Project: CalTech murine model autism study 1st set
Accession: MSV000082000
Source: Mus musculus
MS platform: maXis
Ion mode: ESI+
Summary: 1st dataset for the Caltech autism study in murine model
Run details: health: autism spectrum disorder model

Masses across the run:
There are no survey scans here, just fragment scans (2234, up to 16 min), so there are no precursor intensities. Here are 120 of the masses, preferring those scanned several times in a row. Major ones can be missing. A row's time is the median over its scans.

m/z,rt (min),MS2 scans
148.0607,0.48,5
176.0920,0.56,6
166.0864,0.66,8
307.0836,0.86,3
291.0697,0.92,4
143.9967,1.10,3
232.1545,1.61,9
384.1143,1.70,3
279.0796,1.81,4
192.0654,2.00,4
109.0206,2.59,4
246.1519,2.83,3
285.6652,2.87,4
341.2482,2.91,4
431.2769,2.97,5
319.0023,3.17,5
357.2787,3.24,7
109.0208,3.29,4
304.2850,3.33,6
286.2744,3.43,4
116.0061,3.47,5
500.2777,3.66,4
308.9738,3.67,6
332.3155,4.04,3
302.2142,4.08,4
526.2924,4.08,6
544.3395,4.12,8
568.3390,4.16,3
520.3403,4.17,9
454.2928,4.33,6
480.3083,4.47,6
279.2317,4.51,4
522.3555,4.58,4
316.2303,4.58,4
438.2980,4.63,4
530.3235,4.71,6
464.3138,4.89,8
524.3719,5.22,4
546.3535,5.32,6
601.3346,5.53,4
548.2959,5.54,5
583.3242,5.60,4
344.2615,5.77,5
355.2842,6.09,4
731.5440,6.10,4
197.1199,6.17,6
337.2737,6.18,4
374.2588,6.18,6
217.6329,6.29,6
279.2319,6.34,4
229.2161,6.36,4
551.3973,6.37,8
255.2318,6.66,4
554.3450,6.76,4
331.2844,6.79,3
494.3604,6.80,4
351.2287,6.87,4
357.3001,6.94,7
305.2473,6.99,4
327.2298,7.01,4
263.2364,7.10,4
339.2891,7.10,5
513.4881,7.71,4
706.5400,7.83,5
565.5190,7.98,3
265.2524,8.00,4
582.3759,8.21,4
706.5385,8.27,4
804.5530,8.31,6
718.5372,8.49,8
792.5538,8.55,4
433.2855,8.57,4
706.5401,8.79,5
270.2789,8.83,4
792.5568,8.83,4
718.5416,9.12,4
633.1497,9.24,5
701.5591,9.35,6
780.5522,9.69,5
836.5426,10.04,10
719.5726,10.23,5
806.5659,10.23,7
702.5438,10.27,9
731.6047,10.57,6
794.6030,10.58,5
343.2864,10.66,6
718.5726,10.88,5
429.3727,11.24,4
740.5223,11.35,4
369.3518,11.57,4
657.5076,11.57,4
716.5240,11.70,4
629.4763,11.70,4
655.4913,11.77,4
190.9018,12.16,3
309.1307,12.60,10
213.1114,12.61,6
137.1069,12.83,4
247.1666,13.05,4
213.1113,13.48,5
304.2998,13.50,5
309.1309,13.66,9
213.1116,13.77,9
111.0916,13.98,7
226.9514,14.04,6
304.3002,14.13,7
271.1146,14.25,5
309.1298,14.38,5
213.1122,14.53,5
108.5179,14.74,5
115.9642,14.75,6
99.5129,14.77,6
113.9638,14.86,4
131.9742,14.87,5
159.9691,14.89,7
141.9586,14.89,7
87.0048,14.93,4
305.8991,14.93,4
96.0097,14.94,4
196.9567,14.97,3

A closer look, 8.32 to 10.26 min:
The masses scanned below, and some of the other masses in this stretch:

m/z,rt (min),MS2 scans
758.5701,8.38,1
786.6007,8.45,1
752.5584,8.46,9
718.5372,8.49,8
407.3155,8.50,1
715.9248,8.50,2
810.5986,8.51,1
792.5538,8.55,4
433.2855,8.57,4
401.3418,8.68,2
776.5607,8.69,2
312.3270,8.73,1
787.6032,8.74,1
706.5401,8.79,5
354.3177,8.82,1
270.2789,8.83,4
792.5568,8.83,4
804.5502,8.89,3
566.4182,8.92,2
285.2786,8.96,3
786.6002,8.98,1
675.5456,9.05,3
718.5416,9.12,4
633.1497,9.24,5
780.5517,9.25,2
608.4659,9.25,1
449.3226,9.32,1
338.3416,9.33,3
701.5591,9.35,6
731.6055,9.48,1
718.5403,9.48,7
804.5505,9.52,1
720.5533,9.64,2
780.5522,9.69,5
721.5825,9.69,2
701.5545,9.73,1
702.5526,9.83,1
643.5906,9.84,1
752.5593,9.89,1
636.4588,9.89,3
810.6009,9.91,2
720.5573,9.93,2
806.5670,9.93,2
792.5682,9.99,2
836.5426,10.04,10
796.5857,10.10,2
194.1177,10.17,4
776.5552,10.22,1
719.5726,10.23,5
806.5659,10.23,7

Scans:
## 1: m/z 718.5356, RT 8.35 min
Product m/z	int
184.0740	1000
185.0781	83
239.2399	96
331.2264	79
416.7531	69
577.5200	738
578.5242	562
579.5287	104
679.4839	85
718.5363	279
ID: Composition C39H77NO8P+; not identified further. Confidence 1.00.
Peaks:
- m/z 184.0740 C5H15NO4P+
- m/z 331.2264 C21H31O3+
- m/z 577.5200 C37H69O4+
- m/z 718.5363 C39H77NO8P+ (precursor)

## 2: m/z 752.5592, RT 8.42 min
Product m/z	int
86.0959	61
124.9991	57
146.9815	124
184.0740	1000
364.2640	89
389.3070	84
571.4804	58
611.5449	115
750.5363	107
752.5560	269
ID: Ion formula probably C43H79NO7P+. Confidence 0.83.
Peaks:
- m/z 86.0959 C5H12N+
- m/z 124.9991 C2H6O4P+
- m/z 184.0740 C5H15NO4P+
- m/z 364.2640 C25H34NO+
- m/z 389.3070 C25H41O3+
- m/z 752.5560 C43H79NO7P+ (precursor)

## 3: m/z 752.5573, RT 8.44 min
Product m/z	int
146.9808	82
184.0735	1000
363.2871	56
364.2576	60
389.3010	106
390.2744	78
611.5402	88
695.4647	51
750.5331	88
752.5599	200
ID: Ion formula probably C43H79NO7P+. Confidence 0.84.
Peaks:
- m/z 184.0735 C5H15NO4P+
- m/z 611.5402 C41H71O3+
- m/z 752.5599 C43H79NO7P+ (precursor)

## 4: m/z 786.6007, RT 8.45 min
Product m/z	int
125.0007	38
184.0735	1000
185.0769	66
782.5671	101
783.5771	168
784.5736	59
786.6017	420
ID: [M+H]+ of PC 36:2, C44H84NO8P (rule-based lipid annotation).
Peaks:
- m/z 184.0735 C5H15NO4P+
- m/z 786.6017 C44H85NO8P+ (precursor)

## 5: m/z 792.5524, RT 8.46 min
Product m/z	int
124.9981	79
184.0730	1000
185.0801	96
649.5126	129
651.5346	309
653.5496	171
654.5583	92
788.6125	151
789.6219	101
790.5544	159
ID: Composition C45H79NO8P+; not identified further. Confidence 0.91. Likely class: Glycerophospholipids.
Peaks:
- m/z 184.0730 C5H15NO4P+
- m/z 185.0801 C9H13O4+
- m/z 651.5346 C43H71O4+
- m/z 653.5496 C43H73O4+

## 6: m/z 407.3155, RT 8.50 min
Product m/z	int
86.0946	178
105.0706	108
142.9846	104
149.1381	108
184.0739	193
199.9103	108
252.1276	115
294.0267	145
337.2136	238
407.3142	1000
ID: Low-mass fragments fit 105.0706 C8H9+.

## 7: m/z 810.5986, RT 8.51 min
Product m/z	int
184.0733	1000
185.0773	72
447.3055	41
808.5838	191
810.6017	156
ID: C46H85NO8P+; most likely C46H84NO8P as [M+H]+. No structure assigned. Confidence 0.93. Likely class: Glycerophospholipids.
Peaks:
- m/z 184.0733 C5H15NO4P+
- m/z 447.3055 C27H44O3P+
- m/z 810.6017 C46H85NO8P+ (precursor)

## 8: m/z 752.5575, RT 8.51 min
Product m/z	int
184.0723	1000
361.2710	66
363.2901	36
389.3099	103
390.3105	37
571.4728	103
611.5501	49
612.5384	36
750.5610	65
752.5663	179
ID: Ion formula probably C43H79NO7P+. Confidence 0.80.
Peaks:
- m/z 389.3099 C28H39N+•
- m/z 571.4728 C37H63O4+
- m/z 752.5663 C43H79NO7P+ (precursor)

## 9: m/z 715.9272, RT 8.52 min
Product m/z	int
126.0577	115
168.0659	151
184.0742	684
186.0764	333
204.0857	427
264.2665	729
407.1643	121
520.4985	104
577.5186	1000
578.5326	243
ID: No annotation.

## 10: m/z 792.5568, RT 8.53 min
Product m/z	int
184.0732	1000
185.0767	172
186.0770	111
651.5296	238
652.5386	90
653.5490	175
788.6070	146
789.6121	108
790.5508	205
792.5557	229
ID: Composition C45H79NO8P+; not identified further. This scan alone may not settle the call. Confidence 0.93.
Peaks:
- m/z 184.0732 C5H15NO4P+
- m/z 653.5490 C43H73O4+

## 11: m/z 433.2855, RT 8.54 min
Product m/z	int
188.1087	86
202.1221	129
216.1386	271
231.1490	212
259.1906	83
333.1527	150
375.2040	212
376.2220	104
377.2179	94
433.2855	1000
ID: Ion formula probably C28H37N2O2+. This scan alone may not settle the call.

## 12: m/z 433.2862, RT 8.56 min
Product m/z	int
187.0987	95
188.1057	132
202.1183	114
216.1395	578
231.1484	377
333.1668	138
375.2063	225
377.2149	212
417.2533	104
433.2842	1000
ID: [M+H]+ of C28H36N2O2, probably CCOc1ccc2c(c1)C(C)=CC(C)(C)N2c1cc(OCC)cc2c1NC(C)(C)C=C2C. Confidence 0.70.
Peaks:
- m/z 187.0987 C12H13NO+•
- m/z 216.1395 C14H18NO+
- m/z 231.1484 C14H19N2O+
- m/z 375.2063 C24H27N2O2+ loss of C4H10
- m/z 417.2533 C27H33N2O2+ loss of CH4
- m/z 433.2842 C28H37N2O2+ (precursor)
Ranked candidates for C28H36N2O2 [M+H]+:
- CCOc1ccc2c(c1)C(C)=CC(C)(C)N2c1cc(OCC)cc2c1NC(C)(C)C=C2C, p=0.70
- not listed, p=0.30

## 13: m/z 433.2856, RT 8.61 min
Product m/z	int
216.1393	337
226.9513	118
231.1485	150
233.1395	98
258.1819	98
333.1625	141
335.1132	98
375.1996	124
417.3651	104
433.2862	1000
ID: Ion formula probably C28H37N2O2+. This scan alone may not settle the call.

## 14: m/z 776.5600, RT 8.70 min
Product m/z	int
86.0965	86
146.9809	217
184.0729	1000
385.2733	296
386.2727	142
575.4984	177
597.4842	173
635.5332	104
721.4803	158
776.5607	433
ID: Composition C45H79NO7P+; not identified further. Confidence 0.94. Likely class: Glycerophospholipids.
Peaks:
- m/z 86.0965 C5H12N+
- m/z 184.0729 C5H15NO4P+
- m/z 597.4842 C32H70O7P+
- m/z 776.5607 C45H79NO7P+ (precursor)

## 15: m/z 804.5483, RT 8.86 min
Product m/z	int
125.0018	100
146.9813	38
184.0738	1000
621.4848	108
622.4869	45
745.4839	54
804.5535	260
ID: Likely the lipid PC 38:7 (C46H78NO8P, [M+H]+). This scan alone may not settle the call. Confidence 0.86.
Peaks:
- m/z 184.0738 C5H15NO4P+
- m/z 621.4848 C34H70O7P+
- m/z 745.4839 C43H70O8P+ loss of C3H9N
- m/z 804.5535 C46H79NO8P+ (precursor)

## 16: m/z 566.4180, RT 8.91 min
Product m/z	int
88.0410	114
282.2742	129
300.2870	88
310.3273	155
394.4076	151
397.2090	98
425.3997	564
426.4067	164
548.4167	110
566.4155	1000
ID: LPE 24:0, C29H60NO7P, [M+H]+; lysophosphatidylethanolamine by its class-specific fragments. The spectrum gives chain length, not branching or attachment site.
Peaks:
- m/z 425.3997 C27H53O3+
- m/z 566.4155 C29H61NO7P+ (precursor)

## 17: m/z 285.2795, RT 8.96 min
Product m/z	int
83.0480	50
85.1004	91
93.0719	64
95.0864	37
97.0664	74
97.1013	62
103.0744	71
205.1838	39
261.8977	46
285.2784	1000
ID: Ion formula probably C18H37O2+.

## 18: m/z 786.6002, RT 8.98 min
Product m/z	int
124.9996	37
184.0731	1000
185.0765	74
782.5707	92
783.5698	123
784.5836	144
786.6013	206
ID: Composition C44H85NO8P+; not identified further. Confidence 1.00. Likely class: Glycerophospholipids.
Peaks:
- m/z 184.0731 C5H15NO4P+
- m/z 786.6013 C44H85NO8P+ (precursor)

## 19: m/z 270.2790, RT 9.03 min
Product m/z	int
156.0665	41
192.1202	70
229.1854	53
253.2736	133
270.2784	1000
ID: Ion formula probably C17H36NO+.

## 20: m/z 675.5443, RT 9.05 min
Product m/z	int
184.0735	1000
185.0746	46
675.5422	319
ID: Lipid: SM 32:1;O2 (C37H75N2O6P, [M+H]+).
Peaks:
- m/z 184.0735 C5H15NO4P+
- m/z 675.5422 C37H76N2O6P+ (precursor)

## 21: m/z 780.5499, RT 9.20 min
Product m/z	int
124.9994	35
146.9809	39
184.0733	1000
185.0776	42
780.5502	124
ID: C44H79NO8P+; most likely C44H78NO8P as [M+H]+. No structure assigned. Confidence 0.98.
Peaks:
- m/z 184.0733 C5H15NO4P+
- m/z 780.5502 C44H79NO8P+ (precursor)

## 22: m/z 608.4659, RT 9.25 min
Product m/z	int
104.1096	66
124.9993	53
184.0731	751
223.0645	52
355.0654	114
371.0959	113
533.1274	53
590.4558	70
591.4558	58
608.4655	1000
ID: Likely the lipid LPC 24:0 (C32H66NO7P, [M+H]+). Confidence 0.79.
Peaks:
- m/z 124.9993 C2H6O4P+
- m/z 184.0731 C5H15NO4P+
- m/z 590.4558 C32H65NO6P+ loss of H2O
- m/z 608.4655 C32H67NO7P+ (precursor)

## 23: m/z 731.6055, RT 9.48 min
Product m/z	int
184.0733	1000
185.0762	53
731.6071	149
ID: Composition C41H84N2O6P+; not identified further. Confidence 1.00.
Peaks:
- m/z 184.0733 C5H15NO4P+
- m/z 731.6071 C41H84N2O6P+ (precursor)

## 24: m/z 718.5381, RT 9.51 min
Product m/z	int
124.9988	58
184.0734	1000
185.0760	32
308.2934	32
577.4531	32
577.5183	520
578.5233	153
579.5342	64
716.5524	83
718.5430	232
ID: Composition C39H77NO8P+; not identified further. Confidence 0.99.
Peaks:
- m/z 184.0734 C5H15NO4P+
- m/z 577.5183 C37H69O4+
- m/z 579.5342 C37H71O4+
- m/z 718.5430 C39H77NO8P+ (precursor)

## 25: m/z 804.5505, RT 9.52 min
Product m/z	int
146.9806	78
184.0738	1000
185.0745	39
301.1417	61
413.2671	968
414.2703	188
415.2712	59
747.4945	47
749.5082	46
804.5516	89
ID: Likely the lipid PC 38:7 (C46H78NO8P, [M+H]+). This scan alone may not settle the call. Confidence 0.87.
Peaks:
- m/z 184.0738 C5H15NO4P+
- m/z 301.1417 C11H26O7P+
- m/z 747.4945 C43H72O8P+ loss of C3H7N
- m/z 749.5082 C43H74O8P+ loss of C3H5N
- m/z 804.5516 C46H79NO8P+ (precursor)

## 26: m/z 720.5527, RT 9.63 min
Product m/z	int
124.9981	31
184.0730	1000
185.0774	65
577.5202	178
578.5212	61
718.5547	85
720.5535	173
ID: Level 3: PC 31:0 | C39H78NO8P | [M+H]+.
Peaks:
- m/z 184.0730 C5H15NO4P+
- m/z 577.5202 C37H69O4+
- m/z 720.5535 C39H79NO8P+ (precursor)

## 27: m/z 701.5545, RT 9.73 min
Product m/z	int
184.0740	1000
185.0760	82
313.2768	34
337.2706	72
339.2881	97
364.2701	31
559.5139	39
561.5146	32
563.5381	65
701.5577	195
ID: [M+H]+ of SM 34:2;O2, C39H77N2O6P (rule-based lipid annotation).
Peaks:
- m/z 184.0740 C5H15NO4P+
- m/z 339.2881 C21H39O3+
- m/z 563.5381 C37H71O3+
- m/z 701.5577 C39H78N2O6P+ (precursor)

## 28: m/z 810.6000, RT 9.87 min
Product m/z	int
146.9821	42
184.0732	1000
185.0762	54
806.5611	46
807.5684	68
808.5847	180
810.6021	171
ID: C46H85NO8P+; most likely C46H84NO8P as [M+H]+. No structure assigned. Confidence 0.93.
Peaks:
- m/z 184.0732 C5H15NO4P+
- m/z 810.6021 C46H85NO8P+ (precursor)

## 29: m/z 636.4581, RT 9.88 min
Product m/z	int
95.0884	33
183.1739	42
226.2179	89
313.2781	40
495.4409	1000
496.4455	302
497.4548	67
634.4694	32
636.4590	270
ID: [M+H]+ of PE 28:0, C33H66NO8P (rule-based lipid annotation).
Peaks:
- m/z 183.1739 C12H23O+
- m/z 226.2179 C14H28NO+
- m/z 495.4409 C31H59O4+
- m/z 497.4548 C31H61O4+
- m/z 636.4590 C33H67NO8P+ (precursor)

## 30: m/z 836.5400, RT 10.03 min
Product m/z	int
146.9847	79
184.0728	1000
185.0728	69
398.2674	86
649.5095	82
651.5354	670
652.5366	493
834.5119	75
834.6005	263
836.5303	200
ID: C46H79NO10P+; most likely C46H78NO10P as [M+H]+. No structure assigned. Confidence 0.95.
Peaks:
- m/z 146.9847 C4H4O4P+
- m/z 184.0728 C5H15NO4P+

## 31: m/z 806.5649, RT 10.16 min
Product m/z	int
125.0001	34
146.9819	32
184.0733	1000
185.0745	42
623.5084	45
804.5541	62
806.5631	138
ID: C46H81NO8P+; most likely C46H80NO8P as [M+H]+. No structure assigned. Confidence 0.92.
Peaks:
- m/z 184.0733 C5H15NO4P+
- m/z 806.5631 C46H81NO8P+ (precursor)

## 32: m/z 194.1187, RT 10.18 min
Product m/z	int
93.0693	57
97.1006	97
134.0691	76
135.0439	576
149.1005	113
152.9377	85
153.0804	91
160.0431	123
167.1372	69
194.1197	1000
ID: Low-mass fragments fit 97.1006 C7H13+, 93.0693 C7H9+.

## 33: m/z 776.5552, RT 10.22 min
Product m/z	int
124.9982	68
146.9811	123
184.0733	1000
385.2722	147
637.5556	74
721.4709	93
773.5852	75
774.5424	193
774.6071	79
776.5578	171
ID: C45H79NO7P+; most likely C45H78NO7P as [M+H]+. No structure assigned. This scan alone may not settle the call. Confidence 0.71.
Peaks:
- m/z 184.0733 C5H15NO4P+
- m/z 637.5556 C43H73O3+
- m/z 776.5578 C45H79NO7P+ (precursor)

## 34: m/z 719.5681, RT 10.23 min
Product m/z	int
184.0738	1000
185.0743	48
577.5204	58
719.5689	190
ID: C39H80N2O7P+; most likely C39H79N2O7P as [M+H]+. No structure assigned. Confidence 0.91.
Peaks:
- m/z 184.0738 C5H15NO4P+
- m/z 719.5689 C39H80N2O7P+ (precursor)

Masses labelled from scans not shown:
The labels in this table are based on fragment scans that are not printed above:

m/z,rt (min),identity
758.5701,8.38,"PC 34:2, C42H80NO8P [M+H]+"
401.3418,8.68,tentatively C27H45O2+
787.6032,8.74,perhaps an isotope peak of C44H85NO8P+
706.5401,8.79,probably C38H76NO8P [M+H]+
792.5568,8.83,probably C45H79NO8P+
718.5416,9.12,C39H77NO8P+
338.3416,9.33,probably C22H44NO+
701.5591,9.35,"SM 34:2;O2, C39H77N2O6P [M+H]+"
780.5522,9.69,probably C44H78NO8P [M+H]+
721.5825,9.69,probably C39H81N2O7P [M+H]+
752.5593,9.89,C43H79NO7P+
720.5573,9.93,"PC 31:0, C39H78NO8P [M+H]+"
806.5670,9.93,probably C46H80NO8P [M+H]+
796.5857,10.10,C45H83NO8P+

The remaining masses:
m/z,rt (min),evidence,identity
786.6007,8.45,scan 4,"PC 36:2, C44H84NO8P [M+H]+"
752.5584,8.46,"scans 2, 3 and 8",tentatively C43H79NO7P+
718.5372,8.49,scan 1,C39H77NO8P+
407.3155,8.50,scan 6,unassigned
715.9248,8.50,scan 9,unassigned
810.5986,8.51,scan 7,probably C46H84NO8P [M+H]+
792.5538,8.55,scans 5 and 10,C45H79NO8P+
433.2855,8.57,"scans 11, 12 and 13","likely CCOc1ccc2c(c1)C(C)=CC(C)(C)N2c1cc(OCC)cc2c1NC(C)(C)C=C2C, C28H36N2O2 [M+H]+, usually a lab contaminant"
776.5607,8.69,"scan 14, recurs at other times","C45H79NO7P+ (perhaps background, or a peak's tail)"
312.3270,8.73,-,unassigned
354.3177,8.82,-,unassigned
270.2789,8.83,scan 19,tentatively C17H36NO+
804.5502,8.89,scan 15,"likely PC 38:7, C46H78NO8P [M+H]+"
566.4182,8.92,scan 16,"LPE 24:0, C29H60NO7P [M+H]+"
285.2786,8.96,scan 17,tentatively C18H37O2+
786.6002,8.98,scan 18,C44H85NO8P+
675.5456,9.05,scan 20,"SM 32:1;O2, C37H75N2O6P [M+H]+"
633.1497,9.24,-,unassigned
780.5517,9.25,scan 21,probably C44H78NO8P [M+H]+
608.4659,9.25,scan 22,"likely LPC 24:0, C32H66NO7P [M+H]+"
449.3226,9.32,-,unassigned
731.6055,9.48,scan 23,C41H84N2O6P+
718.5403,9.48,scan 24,C39H77NO8P+
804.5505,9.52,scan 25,"likely PC 38:7, C46H78NO8P [M+H]+"
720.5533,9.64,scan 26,"PC 31:0, C39H78NO8P [M+H]+"
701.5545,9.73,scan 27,"SM 34:2;O2, C39H77N2O6P [M+H]+"
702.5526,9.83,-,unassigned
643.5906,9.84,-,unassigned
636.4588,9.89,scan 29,"PE 28:0, C33H66NO8P [M+H]+"
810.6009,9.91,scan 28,probably C46H84NO8P [M+H]+
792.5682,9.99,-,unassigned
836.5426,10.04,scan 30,probably C46H78NO10P [M+H]+
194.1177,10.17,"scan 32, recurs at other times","unassigned (perhaps background, or a peak's tail)"
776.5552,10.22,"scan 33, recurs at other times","probably C45H78NO7P [M+H]+ (perhaps background, or a peak's tail)"
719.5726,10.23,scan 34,probably C39H79N2O7P [M+H]+
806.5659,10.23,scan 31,probably C46H80NO8P [M+H]+